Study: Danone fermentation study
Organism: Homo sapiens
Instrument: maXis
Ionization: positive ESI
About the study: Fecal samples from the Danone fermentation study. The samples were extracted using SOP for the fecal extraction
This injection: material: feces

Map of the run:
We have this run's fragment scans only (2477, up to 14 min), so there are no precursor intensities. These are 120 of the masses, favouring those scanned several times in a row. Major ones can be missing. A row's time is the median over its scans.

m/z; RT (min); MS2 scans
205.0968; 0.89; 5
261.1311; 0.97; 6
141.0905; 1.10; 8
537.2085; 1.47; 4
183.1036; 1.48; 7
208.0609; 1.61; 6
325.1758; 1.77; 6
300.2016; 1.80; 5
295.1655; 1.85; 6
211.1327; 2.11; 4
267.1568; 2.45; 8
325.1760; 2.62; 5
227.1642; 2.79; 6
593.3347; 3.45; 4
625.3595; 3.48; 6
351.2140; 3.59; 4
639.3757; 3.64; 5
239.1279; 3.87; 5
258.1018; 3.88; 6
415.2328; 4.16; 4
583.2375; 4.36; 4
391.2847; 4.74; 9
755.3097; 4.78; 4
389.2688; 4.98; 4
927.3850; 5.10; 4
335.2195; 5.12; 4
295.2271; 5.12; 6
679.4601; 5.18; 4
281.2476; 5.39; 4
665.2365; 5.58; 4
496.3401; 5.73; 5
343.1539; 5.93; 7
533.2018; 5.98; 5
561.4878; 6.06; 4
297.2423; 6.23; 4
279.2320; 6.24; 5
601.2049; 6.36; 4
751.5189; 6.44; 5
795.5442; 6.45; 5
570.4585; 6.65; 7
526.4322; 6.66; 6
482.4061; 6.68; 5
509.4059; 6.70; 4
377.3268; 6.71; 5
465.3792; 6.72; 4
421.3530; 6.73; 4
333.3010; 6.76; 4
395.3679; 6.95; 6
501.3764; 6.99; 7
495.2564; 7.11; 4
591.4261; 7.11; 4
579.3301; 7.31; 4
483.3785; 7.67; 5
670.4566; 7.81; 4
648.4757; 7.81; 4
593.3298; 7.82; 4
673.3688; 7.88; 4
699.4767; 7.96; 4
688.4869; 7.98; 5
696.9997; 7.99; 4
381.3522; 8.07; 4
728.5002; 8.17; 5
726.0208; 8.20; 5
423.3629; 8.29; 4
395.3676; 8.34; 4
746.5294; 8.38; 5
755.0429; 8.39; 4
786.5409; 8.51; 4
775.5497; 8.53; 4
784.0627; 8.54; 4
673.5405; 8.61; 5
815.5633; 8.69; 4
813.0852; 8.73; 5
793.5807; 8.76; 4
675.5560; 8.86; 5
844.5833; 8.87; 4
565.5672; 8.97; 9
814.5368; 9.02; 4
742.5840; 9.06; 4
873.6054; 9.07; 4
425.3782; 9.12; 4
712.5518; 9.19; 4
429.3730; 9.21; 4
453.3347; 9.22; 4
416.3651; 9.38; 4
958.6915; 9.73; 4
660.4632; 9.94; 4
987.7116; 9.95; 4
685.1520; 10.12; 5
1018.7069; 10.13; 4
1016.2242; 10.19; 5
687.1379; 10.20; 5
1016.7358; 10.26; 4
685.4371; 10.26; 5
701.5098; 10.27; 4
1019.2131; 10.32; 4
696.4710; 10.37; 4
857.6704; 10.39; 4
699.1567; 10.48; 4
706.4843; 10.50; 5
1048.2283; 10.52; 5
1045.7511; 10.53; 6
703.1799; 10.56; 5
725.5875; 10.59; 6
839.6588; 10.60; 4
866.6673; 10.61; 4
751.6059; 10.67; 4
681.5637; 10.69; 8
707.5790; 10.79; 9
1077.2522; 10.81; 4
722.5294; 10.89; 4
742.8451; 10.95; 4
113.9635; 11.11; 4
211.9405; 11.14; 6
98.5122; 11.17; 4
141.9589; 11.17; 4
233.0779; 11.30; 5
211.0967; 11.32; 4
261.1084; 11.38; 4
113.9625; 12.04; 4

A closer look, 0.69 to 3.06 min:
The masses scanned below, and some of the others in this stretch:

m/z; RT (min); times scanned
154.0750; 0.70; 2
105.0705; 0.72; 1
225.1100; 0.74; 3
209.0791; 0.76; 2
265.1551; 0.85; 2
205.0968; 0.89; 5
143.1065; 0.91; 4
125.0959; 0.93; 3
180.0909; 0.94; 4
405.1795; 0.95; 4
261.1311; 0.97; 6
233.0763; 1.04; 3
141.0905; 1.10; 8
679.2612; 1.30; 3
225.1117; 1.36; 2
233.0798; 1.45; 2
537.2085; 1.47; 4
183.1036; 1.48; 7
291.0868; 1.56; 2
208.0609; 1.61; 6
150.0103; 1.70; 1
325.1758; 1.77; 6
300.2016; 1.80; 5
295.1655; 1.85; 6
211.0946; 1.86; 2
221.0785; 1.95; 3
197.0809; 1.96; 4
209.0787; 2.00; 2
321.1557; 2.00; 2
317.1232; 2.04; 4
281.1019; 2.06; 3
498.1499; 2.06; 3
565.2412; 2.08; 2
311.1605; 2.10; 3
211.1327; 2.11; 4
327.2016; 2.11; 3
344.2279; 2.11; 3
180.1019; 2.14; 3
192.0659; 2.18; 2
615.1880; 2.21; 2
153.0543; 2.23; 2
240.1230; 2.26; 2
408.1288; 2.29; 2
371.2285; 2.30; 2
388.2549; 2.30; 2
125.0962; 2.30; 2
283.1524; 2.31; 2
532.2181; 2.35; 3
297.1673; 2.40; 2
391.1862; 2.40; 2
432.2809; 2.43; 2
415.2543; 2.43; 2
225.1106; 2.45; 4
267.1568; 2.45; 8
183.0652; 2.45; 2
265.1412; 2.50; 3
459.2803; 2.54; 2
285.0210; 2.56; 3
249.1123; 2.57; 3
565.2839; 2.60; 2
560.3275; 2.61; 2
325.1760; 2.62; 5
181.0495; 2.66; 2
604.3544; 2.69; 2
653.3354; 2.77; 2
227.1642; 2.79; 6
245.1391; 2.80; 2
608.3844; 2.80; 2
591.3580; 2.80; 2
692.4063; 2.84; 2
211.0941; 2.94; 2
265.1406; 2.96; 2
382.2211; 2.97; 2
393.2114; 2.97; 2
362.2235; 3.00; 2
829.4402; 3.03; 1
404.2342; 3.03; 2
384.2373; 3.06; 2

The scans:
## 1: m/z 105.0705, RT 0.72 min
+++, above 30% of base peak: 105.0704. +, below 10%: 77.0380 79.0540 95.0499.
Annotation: The ion is C8H9+.
Annotated peaks:
- 77.0380 C6H5+ (loss of C2H4)
- 79.0540 C6H7+ (loss of C2H2)
- 105.0704 C8H9+ precursor

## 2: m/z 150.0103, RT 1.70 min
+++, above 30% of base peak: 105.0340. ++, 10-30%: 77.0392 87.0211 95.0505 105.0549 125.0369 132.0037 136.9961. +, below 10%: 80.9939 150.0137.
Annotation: No annotation.

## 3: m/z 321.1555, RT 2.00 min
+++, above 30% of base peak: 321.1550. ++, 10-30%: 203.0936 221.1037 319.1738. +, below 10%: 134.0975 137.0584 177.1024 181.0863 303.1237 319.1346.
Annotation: Unassigned.

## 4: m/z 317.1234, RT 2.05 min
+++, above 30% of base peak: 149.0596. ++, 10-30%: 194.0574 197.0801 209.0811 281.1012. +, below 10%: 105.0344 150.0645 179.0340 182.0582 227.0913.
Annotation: Ion C14H21O8+, likely [M+H]+ of C14H20O8; structure open.
Annotated peaks:
- 105.0344 C7H5O+
- 149.0596 C9H9O2+
- 194.0574 C10H10O4+•
- 197.0801 C10H13O4+
- 209.0811 C11H13O4+
- 227.0913 C11H15O5+ (loss of C3H6O3)
- 281.1012 C14H17O6+ (loss of 2 H2O)

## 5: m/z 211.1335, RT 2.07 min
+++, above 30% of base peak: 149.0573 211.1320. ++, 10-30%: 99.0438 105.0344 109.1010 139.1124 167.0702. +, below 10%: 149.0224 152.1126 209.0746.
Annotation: The ion is C12H19O3+. This scan alone may not settle the call.

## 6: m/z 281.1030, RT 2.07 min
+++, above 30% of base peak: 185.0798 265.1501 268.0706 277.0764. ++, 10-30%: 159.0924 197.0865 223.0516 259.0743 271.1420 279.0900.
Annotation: Best ion formula, uncertain: C14H17O6+. This scan alone may not settle the call. Some main peaks are unassigned, so the spectrum may be mixed.

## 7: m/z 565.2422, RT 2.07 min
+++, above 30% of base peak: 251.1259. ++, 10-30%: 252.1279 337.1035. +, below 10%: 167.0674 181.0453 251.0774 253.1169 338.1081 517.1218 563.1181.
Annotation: Best ion formula, uncertain: C30H38NaO9+.
Annotated peaks:
- 251.1259 C12H20NaO4+
- 337.1035 C18H18NaO5+

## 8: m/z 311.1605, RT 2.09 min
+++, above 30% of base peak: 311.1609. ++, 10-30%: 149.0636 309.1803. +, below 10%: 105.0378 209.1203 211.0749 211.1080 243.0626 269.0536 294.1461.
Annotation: Best ion formula, uncertain: C15H23N2O5+. This spectrum alone may not be enough to confirm it.

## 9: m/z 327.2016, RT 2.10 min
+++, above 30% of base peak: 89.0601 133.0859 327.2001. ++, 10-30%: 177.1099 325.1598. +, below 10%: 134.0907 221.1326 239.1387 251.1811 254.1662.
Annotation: Tentatively heptaethylene glycol, OCCOCCOCCOCCOCCOCCOCCO (C14H30O8, [M+H]+). Class: Organooxygen compounds.
Ranked candidates for C14H30O8 [M+H]+:
- 0.60 heptaethylene glycol, OCCOCCOCCOCCOCCOCCOCCO
- 0.40 other
Annotated peaks:
- 89.0601 C4H9O2+
- 133.0859 C6H13O3+
- 327.2001 C14H31O8+ precursor

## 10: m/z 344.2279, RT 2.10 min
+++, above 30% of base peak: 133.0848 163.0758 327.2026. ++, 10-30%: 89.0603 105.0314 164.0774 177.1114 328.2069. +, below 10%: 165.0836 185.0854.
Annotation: Appears at about the same time as scan 9, and together they fit one molecule, C14H30O8, as [M+H]+ there and [M+NH4]+ here. So this ion is probably C14H34NO8+.

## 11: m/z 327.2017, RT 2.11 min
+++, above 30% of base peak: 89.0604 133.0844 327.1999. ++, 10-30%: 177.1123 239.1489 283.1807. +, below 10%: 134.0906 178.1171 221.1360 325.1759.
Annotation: Best ion formula, uncertain: C14H31O8+. This scan alone may not settle the call.
Annotated peaks:
- 89.0604 C4H9O2+
- 177.1123 C8H17O4+
- 239.1489 C10H23O6+ (loss of C4H8O2)
- 327.1999 C14H31O8+ precursor

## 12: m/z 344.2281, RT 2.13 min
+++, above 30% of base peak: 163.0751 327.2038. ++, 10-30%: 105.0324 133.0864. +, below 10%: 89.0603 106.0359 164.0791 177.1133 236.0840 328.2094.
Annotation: Comes out with scan 9, and the two masses fit one molecule, C14H30O8, as [M+H]+ there and [M+NH4]+ here. Tentatively heptaethylene glycol, OCCOCCOCCOCCOCCOCCOCCO (C14H30O8, [M+NH4]+). This scan alone may not settle the call.
Ranked candidates for C14H30O8 [M+NH4]+:
- 0.52 heptaethylene glycol, OCCOCCOCCOCCOCCOCCOCCO
- 0.48 other
Annotated peaks:
- 89.0603 C4H9O2+
- 133.0864 C6H13O3+
- 163.0751 C10H11O2+

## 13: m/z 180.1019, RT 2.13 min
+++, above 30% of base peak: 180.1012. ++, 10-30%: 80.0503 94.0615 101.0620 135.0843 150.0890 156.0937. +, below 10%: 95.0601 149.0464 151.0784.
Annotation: Best ion formula, uncertain: C10H14NO2+.

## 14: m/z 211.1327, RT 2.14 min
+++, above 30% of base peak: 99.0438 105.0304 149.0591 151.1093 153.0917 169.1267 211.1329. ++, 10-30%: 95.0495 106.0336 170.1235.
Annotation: Ion C12H19O3+, likely [M+H]+ of C12H18O3; structure open. This scan alone may not settle the call.
Ranked candidates for C12H18O3 [M+H]+:
- 0.10 CC(=O)C=CC1C2(C)CC(O)CC1(C)O2
- 0.90 other
Annotated peaks:
- 95.0495 C6H7O+
- 99.0438 C5H7O2+
- 149.0591 C9H9O2+
- 153.0917 C9H13O2+ (loss of C3H6O)
- 211.1329 C12H19O3+ precursor

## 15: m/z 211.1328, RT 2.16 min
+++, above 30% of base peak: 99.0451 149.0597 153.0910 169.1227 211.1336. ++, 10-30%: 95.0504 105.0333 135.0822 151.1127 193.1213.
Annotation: Ion C12H19O3+, likely [M+H]+ of C12H18O3; structure open. This scan alone may not settle the call.
Annotated peaks:
- 105.0333 C7H5O+
- 149.0597 C9H9O2+
- 151.1127 C10H15O+ (loss of C2H4O2)
- 153.0910 C9H13O2+ (loss of C3H6O)
- 169.1227 C10H17O2+ (loss of C2H2O)
- 193.1213 C12H17O2+ (loss of H2O)
- 211.1336 C12H19O3+ precursor

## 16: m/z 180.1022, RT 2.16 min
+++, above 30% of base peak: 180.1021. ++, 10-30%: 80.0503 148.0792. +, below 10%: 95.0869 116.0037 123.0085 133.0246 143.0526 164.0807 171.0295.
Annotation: Best ion formula, uncertain: C10H14NO2+.

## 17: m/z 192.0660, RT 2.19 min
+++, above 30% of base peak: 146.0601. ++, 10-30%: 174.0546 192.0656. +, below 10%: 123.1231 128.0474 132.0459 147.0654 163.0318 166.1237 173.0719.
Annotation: [M+H]+ of C10H9NO3, probably (2-oxo-2,3-dihydro-1H-indol-3-yl)acetic acid, O=C(O)CC1C(O)=Nc2ccccc21. Class: Indoles and derivatives.
Ranked candidates for C10H9NO3 [M+H]+:
- 0.78 (2-oxo-2,3-dihydro-1H-indol-3-yl)acetic acid, O=C(O)CC1C(O)=Nc2ccccc21
- 0.03 4-hydroxy-1,2-dihydroquinoline-2-carboxylic acid, O=C(O)C1C=C(O)c2ccccc2N1
- 0.19 other
Annotated peaks:
- 146.0601 C9H8NO+ (loss of CH2O2)
- 174.0546 C10H8NO2+ (loss of H2O)
- 192.0656 C10H10NO3+ precursor

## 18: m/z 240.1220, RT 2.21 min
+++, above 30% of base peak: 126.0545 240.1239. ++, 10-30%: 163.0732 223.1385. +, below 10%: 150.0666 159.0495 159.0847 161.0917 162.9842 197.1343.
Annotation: Best ion formula, uncertain: C12H18NO4+. This scan alone may not settle the call.

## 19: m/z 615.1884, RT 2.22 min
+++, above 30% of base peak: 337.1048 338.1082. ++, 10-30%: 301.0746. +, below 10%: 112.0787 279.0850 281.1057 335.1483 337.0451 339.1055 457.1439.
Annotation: Unassigned.

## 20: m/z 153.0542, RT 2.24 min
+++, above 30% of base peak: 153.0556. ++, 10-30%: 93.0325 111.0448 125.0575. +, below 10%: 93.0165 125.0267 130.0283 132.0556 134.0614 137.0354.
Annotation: Ion C8H9O3+, likely [M+H]+ of C8H8O3; structure open.

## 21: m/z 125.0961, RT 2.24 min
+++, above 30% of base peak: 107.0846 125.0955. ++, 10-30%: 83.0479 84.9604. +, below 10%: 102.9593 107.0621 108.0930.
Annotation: Ion C8H13O+, likely [M+H]+ of C8H12O; structure open. This scan alone may not settle the call.
Ranked candidates for C8H12O [M+H]+:
- 0.12 6-Methyl-3,5-heptadien-2-one, CC(=O)C=CC=C(C)C
- 0.05 2,4-Octadienal, CCCC=CC=CC=O
- 0.04 3,6-dimethylcyclohex-2-en-1-one, CC1=CC(=O)C(C)CC1
- 0.03 3,5-Dimethyl-2-cyclohexen-1-one, CC1=CC(=O)CC(C)C1
- 0.76 other
Annotated peaks:
- 107.0846 C8H11+ (loss of H2O)
- 125.0955 C8H13O+ precursor

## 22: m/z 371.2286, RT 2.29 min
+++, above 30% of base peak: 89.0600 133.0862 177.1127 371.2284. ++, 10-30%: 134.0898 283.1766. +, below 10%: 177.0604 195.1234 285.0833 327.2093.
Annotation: The ion is C16H35O9+. This scan alone may not settle the call.
Annotated peaks:
- 89.0600 C4H9O2+
- 133.0862 C6H13O3+
- 177.1127 C8H17O4+
- 195.1234 C8H19O5+
- 371.2284 C16H35O9+ precursor

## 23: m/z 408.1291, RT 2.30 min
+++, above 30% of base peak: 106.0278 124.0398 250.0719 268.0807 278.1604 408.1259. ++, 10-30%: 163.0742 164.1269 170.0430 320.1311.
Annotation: By mass alone: 124.0398 C6H6NO2+.

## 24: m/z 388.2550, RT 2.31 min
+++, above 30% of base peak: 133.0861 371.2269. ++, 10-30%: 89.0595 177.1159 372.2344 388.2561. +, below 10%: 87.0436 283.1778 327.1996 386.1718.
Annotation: [M+NH4]+ of C16H34O9, probably Octaethylene glycol, OCCOCCOCCOCCOCCOCCOCCOCCO. This scan alone may not settle the call.
Ranked candidates for C16H34O9 [M+NH4]+:
- 0.78 Octaethylene glycol, OCCOCCOCCOCCOCCOCCOCCOCCO
- 0.22 other
Annotated peaks:
- 87.0436 C4H7O2+
- 89.0595 C4H9O2+ from *CCOCCO
- 133.0861 C6H13O3+ from *CCOCCOCCO
- 371.2269 C16H35O9+ (loss of NH3)
- 388.2561 C16H38NO9+ precursor

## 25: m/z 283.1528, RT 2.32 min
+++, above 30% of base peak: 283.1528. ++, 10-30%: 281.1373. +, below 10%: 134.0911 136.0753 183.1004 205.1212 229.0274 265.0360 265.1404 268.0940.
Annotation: Best ion formula, uncertain: C15H23O5+. This scan alone may not settle the call.

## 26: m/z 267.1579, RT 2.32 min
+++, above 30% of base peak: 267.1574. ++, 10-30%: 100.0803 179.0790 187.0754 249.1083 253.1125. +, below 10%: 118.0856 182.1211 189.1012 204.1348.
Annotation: No annotation.

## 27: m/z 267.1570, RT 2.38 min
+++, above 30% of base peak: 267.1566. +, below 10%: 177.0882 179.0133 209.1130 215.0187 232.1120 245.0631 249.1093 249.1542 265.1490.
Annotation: The ion is C13H24NaO4+. This scan alone may not settle the call.

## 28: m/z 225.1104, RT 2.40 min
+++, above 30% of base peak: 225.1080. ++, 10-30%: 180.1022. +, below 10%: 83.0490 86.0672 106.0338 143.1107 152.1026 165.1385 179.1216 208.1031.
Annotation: By mass alone: 83.0490 C5H7O+.

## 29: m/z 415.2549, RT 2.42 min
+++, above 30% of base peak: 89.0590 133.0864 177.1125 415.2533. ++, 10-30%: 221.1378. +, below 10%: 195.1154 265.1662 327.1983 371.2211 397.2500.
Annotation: [M+H]+ of C18H38O10, probably Nonaethylene glycol, OCCOCCOCCOCCOCCOCCOCCOCCOCCO.
Ranked candidates for C18H38O10 [M+H]+:
- 0.83 Nonaethylene glycol, OCCOCCOCCOCCOCCOCCOCCOCCOCCO
- 0.17 other
Annotated peaks:
- 89.0590 C4H9O2+ from *CCOCCO
- 133.0864 C6H13O3+ from *CCOCCOCCO
- 177.1125 C8H17O4+ from *CCOCCOCCOCCO
- 221.1378 C10H21O5+ from *CCOCCOCCOCCOCCO
- 415.2533 C18H39O10+ precursor

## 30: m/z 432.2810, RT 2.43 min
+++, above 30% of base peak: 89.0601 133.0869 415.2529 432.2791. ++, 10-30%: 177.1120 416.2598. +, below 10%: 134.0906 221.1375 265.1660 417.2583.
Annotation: Elutes with scan 29, and together they fit one molecule, C18H38O10, as [M+H]+ there and [M+NH4]+ here. Tentatively Nonaethylene glycol, OCCOCCOCCOCCOCCOCCOCCOCCOCCO (C18H38O10, [M+NH4]+). Another ion of the same compound would help confirm this.
Annotated peaks:
- 89.0601 C4H9O2+
- 133.0869 C6H13O3+
- 177.1120 C8H17O4+
- 415.2529 C18H39O10+ (loss of NH3)
- 432.2791 C18H42NO10+ precursor

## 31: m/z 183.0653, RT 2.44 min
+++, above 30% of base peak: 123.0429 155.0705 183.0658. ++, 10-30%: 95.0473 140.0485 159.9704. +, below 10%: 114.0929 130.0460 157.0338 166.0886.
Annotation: The ion is C9H11O4+.

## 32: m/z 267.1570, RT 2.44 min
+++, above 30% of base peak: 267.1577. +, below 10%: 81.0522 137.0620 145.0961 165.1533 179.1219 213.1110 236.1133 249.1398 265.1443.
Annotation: The ion is C13H24NaO4+. This scan alone may not settle the call.

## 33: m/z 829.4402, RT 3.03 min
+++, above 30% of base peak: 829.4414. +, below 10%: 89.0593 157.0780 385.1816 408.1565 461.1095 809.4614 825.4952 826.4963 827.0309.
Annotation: By mass alone: 89.0593 C4H9O2+.

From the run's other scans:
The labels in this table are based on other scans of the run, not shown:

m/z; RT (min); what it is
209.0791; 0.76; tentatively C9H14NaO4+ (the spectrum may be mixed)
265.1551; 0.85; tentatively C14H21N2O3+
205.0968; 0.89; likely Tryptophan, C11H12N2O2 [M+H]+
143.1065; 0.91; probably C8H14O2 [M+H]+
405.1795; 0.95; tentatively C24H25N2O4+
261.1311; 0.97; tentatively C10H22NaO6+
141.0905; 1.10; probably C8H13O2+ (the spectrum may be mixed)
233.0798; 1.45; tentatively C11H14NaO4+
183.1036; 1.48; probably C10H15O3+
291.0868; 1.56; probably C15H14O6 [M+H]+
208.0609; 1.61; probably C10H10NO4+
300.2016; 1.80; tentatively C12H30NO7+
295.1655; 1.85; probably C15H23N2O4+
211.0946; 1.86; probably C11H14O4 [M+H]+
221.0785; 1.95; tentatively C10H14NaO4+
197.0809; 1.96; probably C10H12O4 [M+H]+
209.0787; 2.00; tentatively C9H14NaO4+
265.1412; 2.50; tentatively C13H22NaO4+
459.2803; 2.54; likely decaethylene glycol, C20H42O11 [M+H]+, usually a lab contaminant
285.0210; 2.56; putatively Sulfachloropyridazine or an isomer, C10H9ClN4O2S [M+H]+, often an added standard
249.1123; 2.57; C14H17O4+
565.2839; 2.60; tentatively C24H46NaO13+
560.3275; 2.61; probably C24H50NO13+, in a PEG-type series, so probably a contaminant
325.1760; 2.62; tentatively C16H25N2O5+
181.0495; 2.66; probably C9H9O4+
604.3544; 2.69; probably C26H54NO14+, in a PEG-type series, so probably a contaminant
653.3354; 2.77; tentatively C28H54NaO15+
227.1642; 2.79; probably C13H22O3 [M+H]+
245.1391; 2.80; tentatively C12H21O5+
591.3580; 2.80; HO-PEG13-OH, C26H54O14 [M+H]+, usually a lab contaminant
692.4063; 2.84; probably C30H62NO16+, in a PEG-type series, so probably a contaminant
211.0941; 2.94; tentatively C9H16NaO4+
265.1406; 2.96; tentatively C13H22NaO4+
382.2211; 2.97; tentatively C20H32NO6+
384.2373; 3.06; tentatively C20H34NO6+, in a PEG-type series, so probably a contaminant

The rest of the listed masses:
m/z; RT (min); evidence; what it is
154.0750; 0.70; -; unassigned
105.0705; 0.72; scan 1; C8H9+
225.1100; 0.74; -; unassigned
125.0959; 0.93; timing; probably [M+H-H2O]+ of the molecule that gives 143.1065 (C8H14O2)
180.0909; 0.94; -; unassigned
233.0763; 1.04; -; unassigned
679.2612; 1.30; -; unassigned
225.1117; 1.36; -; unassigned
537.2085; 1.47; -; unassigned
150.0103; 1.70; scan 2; unassigned
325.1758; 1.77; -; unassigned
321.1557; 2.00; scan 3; unassigned
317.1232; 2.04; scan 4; probably C14H20O8 [M+H]+
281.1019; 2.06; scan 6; tentatively C14H17O6+ (the spectrum may be mixed)
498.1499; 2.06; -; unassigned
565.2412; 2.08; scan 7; tentatively C30H38NaO9+
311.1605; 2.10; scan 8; tentatively C15H23N2O5+
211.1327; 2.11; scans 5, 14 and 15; probably C12H18O3 [M+H]+
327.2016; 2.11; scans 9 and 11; tentatively heptaethylene glycol, C14H30O8 [M+H]+, usually a lab contaminant
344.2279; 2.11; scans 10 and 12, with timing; probably [M+NH4]+ of the molecule that gives 327.2016 (tentatively heptaethylene glycol), usually a lab contaminant
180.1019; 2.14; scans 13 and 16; tentatively C10H14NO2+
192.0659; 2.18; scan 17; likely (2-oxo-2,3-dihydro-1H-indol-3-yl)acetic acid, C10H9NO3 [M+H]+
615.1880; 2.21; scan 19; unassigned
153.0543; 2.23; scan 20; probably C8H8O3 [M+H]+
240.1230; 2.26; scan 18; tentatively C12H18NO4+
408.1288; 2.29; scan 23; unassigned
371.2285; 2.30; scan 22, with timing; probably [M+H]+ of the molecule that gives 388.2549 (likely Octaethylene glycol), usually a lab contaminant
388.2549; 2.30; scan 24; likely Octaethylene glycol, C16H34O9 [M+NH4]+, usually a lab contaminant
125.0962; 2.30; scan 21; probably C8H12O [M+H]+
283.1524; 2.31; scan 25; tentatively C15H23O5+
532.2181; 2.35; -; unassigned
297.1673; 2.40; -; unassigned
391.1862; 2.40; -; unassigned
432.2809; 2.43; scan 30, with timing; probably [M+NH4]+ of the molecule that gives 415.2543 (likely Nonaethylene glycol), usually a lab contaminant
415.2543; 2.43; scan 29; likely Nonaethylene glycol, C18H38O10 [M+H]+, usually a lab contaminant
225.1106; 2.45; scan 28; unassigned
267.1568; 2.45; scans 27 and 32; probably C13H24NaO4+
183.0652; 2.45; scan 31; probably C9H11O4+
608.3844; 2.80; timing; probably [M+NH4]+ of the molecule that gives 591.3580 (HO-PEG13-OH), usually a lab contaminant
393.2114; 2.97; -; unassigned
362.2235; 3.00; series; probably a PEG-type polymer or detergent, in a series with steps of C2H4O
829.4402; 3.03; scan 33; unassigned
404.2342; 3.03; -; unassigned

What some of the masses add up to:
- At 0.91 min, 2 masses probably come from one molecule, C8H14O2: 143.1065 [M+H]+ and 125.0959 [M+H-H2O]+.
- At 2.11 min, 2 masses probably come from one molecule, tentatively heptaethylene glycol (C14H30O8), usually a lab contaminant: 327.2016 [M+H]+ and 344.2279 [M+NH4]+.
- At 2.30 min, 2 masses probably come from one molecule, likely Octaethylene glycol (C16H34O9), usually a lab contaminant: 388.2549 [M+NH4]+ and 371.2285 [M+H]+.
- At 2.43 min, 2 masses probably come from one molecule, likely Nonaethylene glycol (C18H38O10), usually a lab contaminant: 415.2543 [M+H]+ and 432.2809 [M+NH4]+.
- At 2.80 min, 2 masses probably come from one molecule, HO-PEG13-OH (C26H54O14), usually a lab contaminant: 591.3580 [M+H]+ and 608.3844 [M+NH4]+.